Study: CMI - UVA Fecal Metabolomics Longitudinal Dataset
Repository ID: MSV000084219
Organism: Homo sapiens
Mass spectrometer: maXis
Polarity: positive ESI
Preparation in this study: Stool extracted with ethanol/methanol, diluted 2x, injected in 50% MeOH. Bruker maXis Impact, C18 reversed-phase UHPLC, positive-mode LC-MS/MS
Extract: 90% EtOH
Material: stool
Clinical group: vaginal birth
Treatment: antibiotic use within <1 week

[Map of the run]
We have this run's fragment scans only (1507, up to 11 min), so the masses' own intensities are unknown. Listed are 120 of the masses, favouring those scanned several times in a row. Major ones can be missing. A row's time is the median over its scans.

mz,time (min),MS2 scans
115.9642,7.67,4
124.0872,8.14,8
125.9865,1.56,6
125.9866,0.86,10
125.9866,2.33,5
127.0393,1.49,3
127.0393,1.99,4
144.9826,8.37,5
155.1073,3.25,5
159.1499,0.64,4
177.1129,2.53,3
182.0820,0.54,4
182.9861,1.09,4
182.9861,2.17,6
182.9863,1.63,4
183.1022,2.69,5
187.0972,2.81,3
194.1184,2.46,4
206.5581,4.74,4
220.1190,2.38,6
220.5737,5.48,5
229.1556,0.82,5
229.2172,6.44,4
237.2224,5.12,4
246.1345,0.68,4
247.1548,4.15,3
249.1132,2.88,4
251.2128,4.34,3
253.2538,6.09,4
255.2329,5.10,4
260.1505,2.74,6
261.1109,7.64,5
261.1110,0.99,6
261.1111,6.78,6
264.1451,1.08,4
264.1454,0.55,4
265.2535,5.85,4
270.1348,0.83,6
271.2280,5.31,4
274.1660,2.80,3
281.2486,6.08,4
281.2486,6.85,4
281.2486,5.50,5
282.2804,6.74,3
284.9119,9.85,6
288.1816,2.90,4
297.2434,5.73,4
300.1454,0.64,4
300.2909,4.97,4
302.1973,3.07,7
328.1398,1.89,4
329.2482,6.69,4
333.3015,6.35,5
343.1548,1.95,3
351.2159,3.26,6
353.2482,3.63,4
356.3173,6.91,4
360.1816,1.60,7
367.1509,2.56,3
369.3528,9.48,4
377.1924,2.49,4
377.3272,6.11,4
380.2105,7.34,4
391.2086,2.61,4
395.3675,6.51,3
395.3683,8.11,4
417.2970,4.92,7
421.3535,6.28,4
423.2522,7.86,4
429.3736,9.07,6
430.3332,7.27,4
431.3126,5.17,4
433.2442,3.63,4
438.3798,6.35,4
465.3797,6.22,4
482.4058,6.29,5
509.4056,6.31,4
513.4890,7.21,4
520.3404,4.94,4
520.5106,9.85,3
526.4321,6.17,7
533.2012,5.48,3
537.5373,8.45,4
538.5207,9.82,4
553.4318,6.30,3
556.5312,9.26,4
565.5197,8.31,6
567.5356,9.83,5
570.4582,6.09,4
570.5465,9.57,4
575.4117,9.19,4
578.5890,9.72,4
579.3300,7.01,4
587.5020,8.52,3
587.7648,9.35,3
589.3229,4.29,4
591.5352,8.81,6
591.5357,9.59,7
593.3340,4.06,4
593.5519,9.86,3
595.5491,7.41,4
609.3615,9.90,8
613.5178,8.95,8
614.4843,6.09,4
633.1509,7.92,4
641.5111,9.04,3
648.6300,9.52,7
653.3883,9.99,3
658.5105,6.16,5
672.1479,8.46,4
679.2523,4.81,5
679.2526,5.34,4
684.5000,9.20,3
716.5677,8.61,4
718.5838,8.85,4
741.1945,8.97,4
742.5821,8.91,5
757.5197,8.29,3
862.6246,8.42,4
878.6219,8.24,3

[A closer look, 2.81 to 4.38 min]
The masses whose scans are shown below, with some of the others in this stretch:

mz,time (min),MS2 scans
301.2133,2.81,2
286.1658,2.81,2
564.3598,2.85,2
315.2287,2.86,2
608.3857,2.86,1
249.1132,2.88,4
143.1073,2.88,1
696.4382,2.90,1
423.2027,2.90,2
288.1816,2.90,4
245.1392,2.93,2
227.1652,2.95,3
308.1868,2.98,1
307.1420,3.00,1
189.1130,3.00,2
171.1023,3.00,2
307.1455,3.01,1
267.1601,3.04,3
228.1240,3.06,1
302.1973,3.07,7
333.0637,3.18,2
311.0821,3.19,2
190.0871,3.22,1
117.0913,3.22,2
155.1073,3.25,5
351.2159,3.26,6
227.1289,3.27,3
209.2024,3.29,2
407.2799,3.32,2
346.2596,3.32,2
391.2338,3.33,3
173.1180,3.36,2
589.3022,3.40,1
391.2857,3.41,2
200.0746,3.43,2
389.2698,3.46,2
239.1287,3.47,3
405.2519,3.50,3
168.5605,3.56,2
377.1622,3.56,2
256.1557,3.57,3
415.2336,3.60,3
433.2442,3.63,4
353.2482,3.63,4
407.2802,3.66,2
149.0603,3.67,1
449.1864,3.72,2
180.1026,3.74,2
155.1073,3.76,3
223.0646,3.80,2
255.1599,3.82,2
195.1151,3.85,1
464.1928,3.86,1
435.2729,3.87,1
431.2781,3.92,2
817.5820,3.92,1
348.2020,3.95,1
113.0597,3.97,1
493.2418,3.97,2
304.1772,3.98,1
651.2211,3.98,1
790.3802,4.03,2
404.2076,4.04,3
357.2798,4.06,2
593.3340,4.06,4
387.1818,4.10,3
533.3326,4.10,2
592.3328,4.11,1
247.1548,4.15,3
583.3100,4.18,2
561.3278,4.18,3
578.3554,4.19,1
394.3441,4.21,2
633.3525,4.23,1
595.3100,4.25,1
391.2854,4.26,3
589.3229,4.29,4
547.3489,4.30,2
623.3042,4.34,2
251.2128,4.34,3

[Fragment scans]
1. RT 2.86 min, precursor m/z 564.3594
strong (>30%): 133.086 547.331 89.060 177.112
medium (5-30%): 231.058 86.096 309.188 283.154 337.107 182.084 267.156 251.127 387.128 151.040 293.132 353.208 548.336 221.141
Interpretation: Ion formula probably C24H54NO13+. Estimated probability 0.63.
Peak formulas, by exact mass:
- m/z 89.060 C4H9O2+
- m/z 133.086 C6H13O3+
- m/z 177.112 C8H17O4+
- m/z 221.141 C13H19NO2+•
- m/z 283.154 C15H23O5+
- m/z 547.331 C24H51O13+ loss of NH3

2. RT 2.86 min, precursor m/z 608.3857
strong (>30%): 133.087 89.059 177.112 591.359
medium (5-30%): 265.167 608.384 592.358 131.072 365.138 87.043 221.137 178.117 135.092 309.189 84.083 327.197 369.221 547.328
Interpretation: [M+NH4]+ of C26H54O14, probably HO-PEG13-OH, OCCOCCOCCOCCOCCOCCOCCOCCOCCOCCOCCOCCOCCO. Estimated probability 0.83. Class: Organooxygen compounds.
Peak formulas, by exact mass:
- m/z 89.059 C4H9O2+
- m/z 133.087 C6H13O3+
- m/z 177.112 C8H17O4+
- m/z 265.167 C15H23NO3+•
- m/z 327.197 C21H27O3+
- m/z 591.359 C26H55O14+ loss of NH3
- m/z 608.384 C26H58NO14+ (precursor)
Chance of each structure for C26H54O14 [M+NH4]+:
- HO-PEG13-OH, OCCOCCOCCOCCOCCOCCOCCOCCOCCOCCOCCOCCOCCO (83%)
- other (17%)

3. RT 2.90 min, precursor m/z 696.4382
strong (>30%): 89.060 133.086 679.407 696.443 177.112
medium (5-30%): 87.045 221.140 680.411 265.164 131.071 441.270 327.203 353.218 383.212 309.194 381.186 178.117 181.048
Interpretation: [M+NH4]+ of C30H62O16, probably HO-PEG15-OH, OCCOCCOCCOCCOCCOCCOCCOCCOCCOCCOCCOCCOCCOCCOCCO. Estimated probability 0.73. Class: Organooxygen compounds.
Peak formulas, by exact mass:
- m/z 87.045 C4H7O2+
- m/z 89.060 C4H9O2+
- m/z 131.071 C6H11O3+
- m/z 133.086 C6H13O3+
- m/z 177.112 C8H17O4+
- m/z 221.140 C13H19NO2+•
- m/z 265.164 C12H25O6+
- m/z 327.203 C14H31O8+
- m/z 353.218 C16H33O8+
- m/z 696.443 C30H66NO16+ (precursor)
Chance of each structure for C30H62O16 [M+NH4]+:
- HO-PEG15-OH, OCCOCCOCCOCCOCCOCCOCCOCCOCCOCCOCCOCCOCCOCCOCCO (73%)
- other (27%)

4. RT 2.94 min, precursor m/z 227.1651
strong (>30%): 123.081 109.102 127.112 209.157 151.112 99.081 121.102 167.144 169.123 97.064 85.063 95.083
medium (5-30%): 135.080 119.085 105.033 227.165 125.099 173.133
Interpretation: Composition C13H23O3+; not identified further. Estimated probability 0.98.
Peak formulas, by exact mass:
- m/z 99.081 C6H11O+ loss of C7H12O2
- m/z 105.033 C7H5O+
- m/z 109.102 C8H13+ loss of C5H10O3
- m/z 119.085 C9H11+
- m/z 121.102 C9H13+ loss of C4H10O3
- m/z 123.081 C8H11O+ loss of C5H12O2
- m/z 127.112 C8H15O+ loss of C5H8O2
- m/z 151.112 C10H15O+ loss of C3H8O2
- m/z 167.144 C11H19O+ loss of C2H4O2
- m/z 169.123 C10H17O2+ loss of C3H6O
- m/z 173.133 C13H17+ loss of 3 H2O
- m/z 227.165 C13H23O3+ (precursor)

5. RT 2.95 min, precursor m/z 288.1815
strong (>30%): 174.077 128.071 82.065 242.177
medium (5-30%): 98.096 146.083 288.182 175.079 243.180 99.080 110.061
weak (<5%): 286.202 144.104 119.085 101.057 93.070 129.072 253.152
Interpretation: C14H26NO5+; most likely C14H25NO5 as [M+H]+. No structure assigned. Estimated probability 0.97. Class: Carboxylic acids and derivatives.
Peak formulas, by exact mass:
- m/z 82.065 C5H8N+
- m/z 98.096 C6H12N+ loss of C8H14O5
- m/z 99.080 C6H11O+ loss of C8H15NO4
- m/z 110.061 C6H8NO+ loss of C8H18O4
- m/z 128.071 C6H10NO2+ loss of C8H16O3
- m/z 174.077 C7H12NO4+ loss of C7H14O
- m/z 288.182 C14H26NO5+ (precursor)

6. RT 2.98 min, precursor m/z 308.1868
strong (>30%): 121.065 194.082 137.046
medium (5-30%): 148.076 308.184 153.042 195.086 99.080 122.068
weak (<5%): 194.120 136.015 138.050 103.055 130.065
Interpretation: C17H26NO4+; most likely C17H25NO4 as [M+H]+. No structure assigned. Estimated probability 0.95. Class: Carboxylic acids and derivatives.
Peak formulas, by exact mass:
- m/z 99.080 C6H11O+
- m/z 121.065 C8H9O+ loss of C9H17NO3
- m/z 148.076 C9H10NO+ loss of C8H16O3
- m/z 194.082 C10H12NO3+ loss of C7H14O
- m/z 308.184 C17H26NO4+ (precursor)
Chance of each structure for C17H25NO4 [M+H]+:
- CCCCCC(=O)CC(NCCc1ccc(O)cc1)C(=O)O (in silico) (17%)
- other (83%)

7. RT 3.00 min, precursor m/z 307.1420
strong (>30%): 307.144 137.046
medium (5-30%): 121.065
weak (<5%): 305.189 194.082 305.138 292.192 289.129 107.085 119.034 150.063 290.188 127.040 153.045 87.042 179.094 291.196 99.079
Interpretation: Fragments with one fitting formula: 137.046 C5H5N4O+. Tentative formulas, best first: C14H19N4O4+, score 0.34. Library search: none.

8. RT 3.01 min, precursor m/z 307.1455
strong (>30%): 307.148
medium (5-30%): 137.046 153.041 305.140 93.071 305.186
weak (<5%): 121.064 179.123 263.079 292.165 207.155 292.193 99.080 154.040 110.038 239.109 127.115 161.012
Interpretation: Fragments with one fitting formula: 93.071 C7H9+. Formula: undetermined. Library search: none.

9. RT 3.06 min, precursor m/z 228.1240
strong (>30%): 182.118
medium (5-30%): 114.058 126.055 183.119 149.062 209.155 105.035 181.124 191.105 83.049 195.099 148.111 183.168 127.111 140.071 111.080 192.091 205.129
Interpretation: Composition C11H18NO4+; not identified further. Estimated probability 0.99. Class: Carboxylic acids and derivatives.
Peak formulas, by exact mass:
- m/z 83.049 C5H7O+ loss of C6H11NO3
- m/z 111.080 C7H11O+ loss of C4H7NO3
- m/z 126.055 C6H8NO2+ loss of C5H10O2
- m/z 140.071 C7H10NO2+ loss of C4H8O2
- m/z 148.111 C10H14N+ loss of CH4O4
- m/z 182.118 C10H16NO2+ loss of CH2O2

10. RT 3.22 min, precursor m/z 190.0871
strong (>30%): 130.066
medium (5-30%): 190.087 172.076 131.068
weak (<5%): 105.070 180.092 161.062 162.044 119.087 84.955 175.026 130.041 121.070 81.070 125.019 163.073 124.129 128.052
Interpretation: C11H12NO2+; most likely C11H11NO2 as [M+H]+. No structure assigned. Estimated probability 0.94. Class: Indoles and derivatives.
Peak formulas, by exact mass:
- m/z 105.070 C8H9+ loss of C3H3NO2
- m/z 130.066 C9H8N+ loss of C2H4O2
- m/z 172.076 C11H10NO+ loss of H2O
- m/z 190.087 C11H12NO2+ (precursor)
Chance of each structure for C11H11NO2 [M+H]+:
- Indole-3-propionic acid, O=C(O)CCc1c[nH]c2ccccc12 (36%)
- other (64%)

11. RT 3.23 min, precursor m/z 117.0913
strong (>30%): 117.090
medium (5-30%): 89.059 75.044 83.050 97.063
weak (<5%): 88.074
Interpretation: C6H13O2+; most likely C6H12O2 as [M+H]+. No structure assigned. Estimated probability 0.98.
Peak formulas, by exact mass:
- m/z 75.044 C3H7O2+ loss of C3H6
- m/z 83.050 C5H7O+
- m/z 89.059 C4H9O2+ loss of C2H4
- m/z 117.090 C6H13O2+ (precursor)
Chance of each structure for C6H12O2 [M+H]+:
- hexanoate, CCCCCC(=O)O (37%)
- Butyl acetate, CCCCOC(C)=O (25%)
- Methyl pentanoate, CCCCC(=O)OC (10%)
- other (28%)

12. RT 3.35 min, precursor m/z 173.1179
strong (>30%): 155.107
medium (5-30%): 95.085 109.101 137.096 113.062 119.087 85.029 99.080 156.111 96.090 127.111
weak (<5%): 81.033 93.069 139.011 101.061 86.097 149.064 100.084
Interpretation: C9H17O3+; most likely C9H16O3 as [M+H]+. No structure assigned. Estimated probability 0.94.
Peak formulas, by exact mass:
- m/z 81.033 C5H5O+
- m/z 85.029 C4H5O2+ loss of C5H12O
- m/z 95.085 C7H11+ loss of C2H6O3
- m/z 99.080 C6H11O+ loss of C3H6O2
- m/z 109.101 C8H13+ loss of CH2O2 + H2O
- m/z 119.087 C9H11+ loss of 3 H2O
- m/z 137.096 C9H13O+ loss of 2 H2O
- m/z 155.107 C9H15O2+ loss of H2O
Chance of each structure for C9H16O3 [M+H]+:
- 4-oxononanoic acid, CCCCCC(=O)CCC(=O)O (20%)
- 6-(2-hydroxybutyl)oxan-2-one, CCC(O)CC1CCCC(=O)O1 (6%)
- other (74%)

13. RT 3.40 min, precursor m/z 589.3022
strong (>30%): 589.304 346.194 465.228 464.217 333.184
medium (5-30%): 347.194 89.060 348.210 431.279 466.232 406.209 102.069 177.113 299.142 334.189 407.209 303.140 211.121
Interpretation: C33H41N4O6+; most likely C33H40N4O6 as [M+H]+. No structure assigned. Estimated probability 0.71. Class: Tetrapyrroles and derivatives.
Peak formulas, by exact mass:
- m/z 299.142 C20H17N3+•
- m/z 333.184 C21H23N3O+•
- m/z 346.194 C24H26O2+•
- m/z 347.194 C14H27N4O6+
- m/z 348.210 C24H28O2+•
- m/z 407.209 C23H27N4O3+ loss of C10H14O3
- m/z 464.217 C26H30N3O5+ loss of C7H11NO
- m/z 465.228 C28H33O6+ loss of C5H8N4
- m/z 589.304 C33H41N4O6+ (precursor)
Chance of each structure for C33H40N4O6 [M+H]+:
- CC=C1C(=CC2=NC(=Cc3[nH]c(CC4NC(=O)C(CC)=C4C)c(C)c3CCC(=O)O)C(CCC(=O)O)=C2C)NC(=O)C1C (in silico) (10%)
- other (90%)

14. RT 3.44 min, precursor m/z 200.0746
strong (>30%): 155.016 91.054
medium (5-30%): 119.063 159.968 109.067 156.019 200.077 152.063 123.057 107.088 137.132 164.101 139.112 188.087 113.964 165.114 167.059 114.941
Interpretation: Composition C9H14NO2S+; not identified further. Estimated probability 0.99.
Peak formulas, by exact mass:
- m/z 91.054 C7H7+ loss of C2H7NO2S
- m/z 113.964 C3NO2S+ loss of C6H14
- m/z 155.016 C7H7O2S+ loss of C2H7N

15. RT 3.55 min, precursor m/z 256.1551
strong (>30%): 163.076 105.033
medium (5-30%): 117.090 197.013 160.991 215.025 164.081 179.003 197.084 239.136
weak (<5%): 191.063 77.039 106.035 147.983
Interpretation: C13H22NO4+; most likely C13H18O4 as [M+NH4]+. No structure assigned. Estimated probability 0.98. Class: Benzene and substituted derivatives.
Peak formulas, by exact mass:
- m/z 105.033 C7H5O+
- m/z 117.090 C6H13O2+ loss of C7H9NO2
- m/z 163.076 C10H11O2+
Chance of each structure for C13H18O4 [M+NH4]+:
- 1-(2-hydroxypropoxy)propan-2-yl benzoate, CC(O)COCC(C)OC(=O)c1ccccc1 (28%)
- 1-(1-hydroxypropan-2-yloxy)propan-2-yl benzoate, CC(CO)OCC(C)OC(=O)c1ccccc1 (9%)
- 2-(2-hydroxypropoxy)propyl benzoate, CC(O)COC(C)COC(=O)c1ccccc1 (7%)
- 2-(1-hydroxypropan-2-yloxy)propyl benzoate, CC(CO)OC(C)COC(=O)c1ccccc1 (3%)
- other (53%)

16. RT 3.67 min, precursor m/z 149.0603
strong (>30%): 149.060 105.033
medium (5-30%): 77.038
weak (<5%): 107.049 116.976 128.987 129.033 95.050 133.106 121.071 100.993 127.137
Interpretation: C9H9O2+; most likely C9H8O2 as [M+H]+. No structure assigned. Estimated probability 0.97.
Peak formulas, by exact mass:
- m/z 77.038 C6H5+ loss of C3H4O2
- m/z 105.033 C7H5O+ loss of C2H4O
- m/z 107.049 C7H7O+ loss of C2H2O
- m/z 149.060 C9H9O2+ (precursor)
Chance of each structure for C9H8O2 [M+H]+:
- Cinnamic acid, O=C(O)C=Cc1ccccc1 (24%)
- Vinyl benzoate, C=COC(=O)c1ccccc1 (17%)
- other (59%)

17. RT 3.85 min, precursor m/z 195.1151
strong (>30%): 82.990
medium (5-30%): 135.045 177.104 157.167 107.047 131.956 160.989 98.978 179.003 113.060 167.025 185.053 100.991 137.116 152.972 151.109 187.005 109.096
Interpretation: Ion formula probably C8H20O3P+. Estimated probability 0.80.
Peak formulas, by exact mass:
- m/z 82.990 H4O3P+ loss of C8H16

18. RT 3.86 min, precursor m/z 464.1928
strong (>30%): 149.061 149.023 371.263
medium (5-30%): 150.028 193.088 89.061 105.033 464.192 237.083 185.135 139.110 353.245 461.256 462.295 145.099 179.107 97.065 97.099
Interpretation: Composition C23H30NO9+; not identified further. A better scan would help confirm this.

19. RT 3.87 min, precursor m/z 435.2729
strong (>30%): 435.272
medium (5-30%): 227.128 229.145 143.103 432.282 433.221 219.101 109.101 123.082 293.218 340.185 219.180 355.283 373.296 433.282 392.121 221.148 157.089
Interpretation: Fragments with one fitting formula: 109.101 C8H13+. Formula: undetermined. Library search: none.

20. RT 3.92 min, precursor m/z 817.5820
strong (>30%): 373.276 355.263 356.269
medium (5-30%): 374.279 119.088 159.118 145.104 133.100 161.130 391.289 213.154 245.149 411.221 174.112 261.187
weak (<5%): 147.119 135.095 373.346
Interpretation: Composition C48H81O10+; not identified further. A better scan would help confirm this.

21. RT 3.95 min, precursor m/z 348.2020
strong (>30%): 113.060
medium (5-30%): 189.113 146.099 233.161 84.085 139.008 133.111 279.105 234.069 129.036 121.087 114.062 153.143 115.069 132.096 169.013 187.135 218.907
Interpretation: Fragments with one fitting formula: 121.087 C5H13O3+, 113.060 C6H9O2+. Tentative formulas, best first: C16H30NO7+, score 0.12. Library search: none.

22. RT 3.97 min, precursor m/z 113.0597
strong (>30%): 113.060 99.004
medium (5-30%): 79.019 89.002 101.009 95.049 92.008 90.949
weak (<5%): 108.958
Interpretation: Precursor loses H2O to 95.049. Fragments with one fitting formula: 95.049 C6H7O+. Formula: undetermined. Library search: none.

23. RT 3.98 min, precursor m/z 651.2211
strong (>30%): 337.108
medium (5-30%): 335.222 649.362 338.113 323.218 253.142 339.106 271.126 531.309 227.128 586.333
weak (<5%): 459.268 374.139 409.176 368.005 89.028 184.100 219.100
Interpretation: Ion formula probably C36H36NaO10+. A better scan would help confirm this. Estimated probability 0.72.
Peak formulas, by exact mass:
- m/z 219.100 C11H16NaO3+
- m/z 227.128 C12H19O4+
- m/z 253.142 C12H22NaO4+
- m/z 337.108 C20H17O5+
- m/z 339.106 C14H20NaO8+

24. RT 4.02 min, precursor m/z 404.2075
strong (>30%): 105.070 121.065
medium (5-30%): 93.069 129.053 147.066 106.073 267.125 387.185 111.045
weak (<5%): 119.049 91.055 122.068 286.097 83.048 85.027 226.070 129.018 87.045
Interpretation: C22H30NO6+; most likely C22H26O6 as [M+NH4]+. No structure assigned. Estimated probability 0.93.
Peak formulas, by exact mass:
- m/z 91.055 C7H7+
- m/z 93.069 C7H9+
- m/z 105.070 C8H9+
- m/z 111.045 C6H7O2+
- m/z 119.049 C8H7O+
- m/z 121.065 C8H9O+
- m/z 147.066 C6H11O4+
Chance of each structure for C22H26O6 [M+NH4]+:
- Cc1ccc(C2OC3COC(c4ccc(C)cc4)OC3C(C(O)CO)O2)cc1 (47%)
- Cc1ccc(C2OCC(C(O)C(O)C3COC(c4ccc(C)cc4)O3)O2)cc1 (9%)
- Cc1ccccc1C1OC2COC(c3ccccc3C)OC2C(C(O)CO)O1 (4%)
- Cc1ccc(C2OCC(C3OC(c4ccc(C)cc4)OC3C(O)CO)O2)cc1 (3%)
- other (37%)

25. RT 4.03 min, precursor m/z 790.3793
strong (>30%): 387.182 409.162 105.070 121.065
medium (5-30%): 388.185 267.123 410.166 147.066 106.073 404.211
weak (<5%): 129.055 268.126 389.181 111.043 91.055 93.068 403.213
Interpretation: Elutes with scan 24, and together they fit one molecule, C22H26O6, as [M+NH4]+ there and [2M+NH4]+ here. Without that clue: Fragments with one fitting formula: 147.066 C6H11O4+, 121.065 C8H9O+, 105.070 C8H9+. Formula: undetermined. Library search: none.

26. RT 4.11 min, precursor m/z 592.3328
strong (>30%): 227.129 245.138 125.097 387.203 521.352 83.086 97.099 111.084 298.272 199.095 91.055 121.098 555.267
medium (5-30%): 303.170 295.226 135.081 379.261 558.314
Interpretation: Fragments with one fitting formula: 135.081 C9H11O+, 91.055 C7H7+, 83.086 C6H11+. Formula: undetermined. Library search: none.

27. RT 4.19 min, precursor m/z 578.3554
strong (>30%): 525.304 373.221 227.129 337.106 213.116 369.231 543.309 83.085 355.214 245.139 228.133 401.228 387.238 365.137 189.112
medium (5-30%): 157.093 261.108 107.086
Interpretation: Composition C28H52NO11+; not identified further. This ion alone may not settle the call.

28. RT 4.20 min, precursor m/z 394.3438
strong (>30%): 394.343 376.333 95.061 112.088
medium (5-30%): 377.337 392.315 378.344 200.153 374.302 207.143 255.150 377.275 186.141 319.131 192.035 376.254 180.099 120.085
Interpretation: C23H44N3O2+; most likely C23H43N3O2 as [M+H]+. No structure assigned. Estimated probability 0.77.
Peak formulas, by exact mass:
- m/z 95.061 C5H7N2+
- m/z 112.088 C5H10N3+
- m/z 376.333 C23H42N3O+ loss of H2O
- m/z 394.343 C23H44N3O2+ (precursor)

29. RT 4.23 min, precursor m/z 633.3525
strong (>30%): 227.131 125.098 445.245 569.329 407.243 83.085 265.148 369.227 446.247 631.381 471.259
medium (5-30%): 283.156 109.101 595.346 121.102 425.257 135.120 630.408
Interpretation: Fragments with one fitting formula: 109.101 C8H13+, 83.085 C6H11+. Formula: undetermined. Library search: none.

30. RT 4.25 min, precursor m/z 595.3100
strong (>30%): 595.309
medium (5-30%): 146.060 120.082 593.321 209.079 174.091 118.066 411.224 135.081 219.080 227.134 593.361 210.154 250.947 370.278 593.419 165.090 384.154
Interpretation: Fragments with one fitting formula: 135.081 C9H11O+, 118.066 C8H8N+. Formula: undetermined. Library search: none.

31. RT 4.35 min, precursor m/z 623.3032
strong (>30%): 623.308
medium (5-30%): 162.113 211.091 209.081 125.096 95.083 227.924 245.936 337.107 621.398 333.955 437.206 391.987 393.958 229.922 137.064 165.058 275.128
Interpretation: Ion formula probably C30H48NaO12+. This ion alone may not settle the call.

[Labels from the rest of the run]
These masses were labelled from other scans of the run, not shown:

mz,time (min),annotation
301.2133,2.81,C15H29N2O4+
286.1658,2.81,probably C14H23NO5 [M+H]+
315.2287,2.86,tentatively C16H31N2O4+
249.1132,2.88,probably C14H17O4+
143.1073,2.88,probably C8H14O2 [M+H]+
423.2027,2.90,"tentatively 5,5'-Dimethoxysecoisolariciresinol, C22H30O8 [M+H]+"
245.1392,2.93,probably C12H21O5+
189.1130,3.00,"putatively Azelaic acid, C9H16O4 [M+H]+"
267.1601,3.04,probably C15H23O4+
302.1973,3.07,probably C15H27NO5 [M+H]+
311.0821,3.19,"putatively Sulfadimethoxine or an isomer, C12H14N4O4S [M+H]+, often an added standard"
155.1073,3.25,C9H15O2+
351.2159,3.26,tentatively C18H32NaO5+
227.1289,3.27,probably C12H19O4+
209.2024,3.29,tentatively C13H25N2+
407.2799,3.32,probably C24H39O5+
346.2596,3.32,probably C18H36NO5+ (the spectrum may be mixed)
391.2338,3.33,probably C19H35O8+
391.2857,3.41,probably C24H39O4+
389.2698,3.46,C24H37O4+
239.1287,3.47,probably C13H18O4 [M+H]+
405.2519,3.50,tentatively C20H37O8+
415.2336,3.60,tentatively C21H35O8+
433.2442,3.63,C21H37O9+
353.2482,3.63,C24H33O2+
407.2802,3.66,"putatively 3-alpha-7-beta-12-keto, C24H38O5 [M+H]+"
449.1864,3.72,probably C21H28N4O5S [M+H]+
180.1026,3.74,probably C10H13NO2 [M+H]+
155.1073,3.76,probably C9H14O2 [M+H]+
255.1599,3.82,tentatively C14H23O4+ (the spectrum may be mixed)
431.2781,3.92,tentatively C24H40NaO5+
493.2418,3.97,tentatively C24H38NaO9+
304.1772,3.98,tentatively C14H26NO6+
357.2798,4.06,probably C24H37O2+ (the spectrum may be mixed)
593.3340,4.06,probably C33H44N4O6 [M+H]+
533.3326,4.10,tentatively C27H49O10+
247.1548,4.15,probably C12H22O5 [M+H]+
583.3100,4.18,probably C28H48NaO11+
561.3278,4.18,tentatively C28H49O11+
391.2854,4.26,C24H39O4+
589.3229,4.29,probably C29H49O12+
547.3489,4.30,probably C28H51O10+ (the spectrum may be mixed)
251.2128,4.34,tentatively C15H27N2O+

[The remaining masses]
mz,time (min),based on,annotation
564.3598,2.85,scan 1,tentatively C24H54NO13+
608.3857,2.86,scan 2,"likely HO-PEG13-OH, C26H54O14 [M+NH4]+, usually a lab contaminant"
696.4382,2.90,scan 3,"likely HO-PEG15-OH, C30H62O16 [M+NH4]+, usually a lab contaminant"
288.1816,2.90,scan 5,probably C14H25NO5 [M+H]+
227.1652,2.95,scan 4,C13H23O3+
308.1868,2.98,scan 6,probably C17H25NO4 [M+H]+
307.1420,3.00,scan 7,unlabelled
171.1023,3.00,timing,probably [M+H-H2O]+ of the molecule that gives 189.1130 (putatively Azelaic acid)
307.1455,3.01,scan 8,unlabelled
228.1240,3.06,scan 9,C11H18NO4+
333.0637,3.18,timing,"probably [M+Na]+ of the molecule that gives 311.0821 (putatively Sulfadimethoxine or an isomer), often an added standard"
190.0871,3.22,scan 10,probably C11H11NO2 [M+H]+
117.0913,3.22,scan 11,probably C6H12O2 [M+H]+
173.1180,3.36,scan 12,probably C9H16O3 [M+H]+
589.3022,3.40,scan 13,probably C33H40N4O6 [M+H]+
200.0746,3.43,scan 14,C9H14NO2S+
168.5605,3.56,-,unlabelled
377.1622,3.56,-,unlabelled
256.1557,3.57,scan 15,probably C13H18O4 [M+NH4]+
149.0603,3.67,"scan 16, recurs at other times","probably C9H8O2 [M+H]+ (perhaps background, or a peak's tail)"
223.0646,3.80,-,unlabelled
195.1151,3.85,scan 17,tentatively C8H20O3P+
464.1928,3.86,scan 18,probably C23H30NO9+
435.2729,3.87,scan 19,unlabelled
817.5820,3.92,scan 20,probably C48H81O10+
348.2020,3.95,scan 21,unlabelled
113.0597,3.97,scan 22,unlabelled
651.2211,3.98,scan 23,tentatively C36H36NaO10+
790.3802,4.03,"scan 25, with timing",probably [2M+NH4]+ of the molecule that gives 404.2076 (C22H26O6)
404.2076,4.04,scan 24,probably C22H26O6 [M+NH4]+
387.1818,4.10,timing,probably [M+H]+ of the molecule that gives 404.2076 (C22H26O6)
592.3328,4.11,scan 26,unlabelled
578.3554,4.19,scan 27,probably C28H52NO11+
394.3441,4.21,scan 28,probably C23H43N3O2 [M+H]+
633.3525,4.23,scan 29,unlabelled
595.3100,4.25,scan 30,unlabelled
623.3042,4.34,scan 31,tentatively C30H48NaO12+

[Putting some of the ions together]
- At 3.00 min, 2 masses probably come from one molecule, putatively Azelaic acid (C9H16O4): 189.1130 [M+H]+ and 171.1023 [M+H-H2O]+.
- At 3.19 min, 2 masses probably come from one molecule, putatively Sulfadimethoxine or an isomer (C12H14N4O4S), often an added standard: 311.0821 [M+H]+ and 333.0637 [M+Na]+.
- At 4.04 min, 3 masses probably come from one molecule, C22H26O6: 404.2076 [M+NH4]+, 387.1818 [M+H]+ and 790.3802 [2M+NH4]+.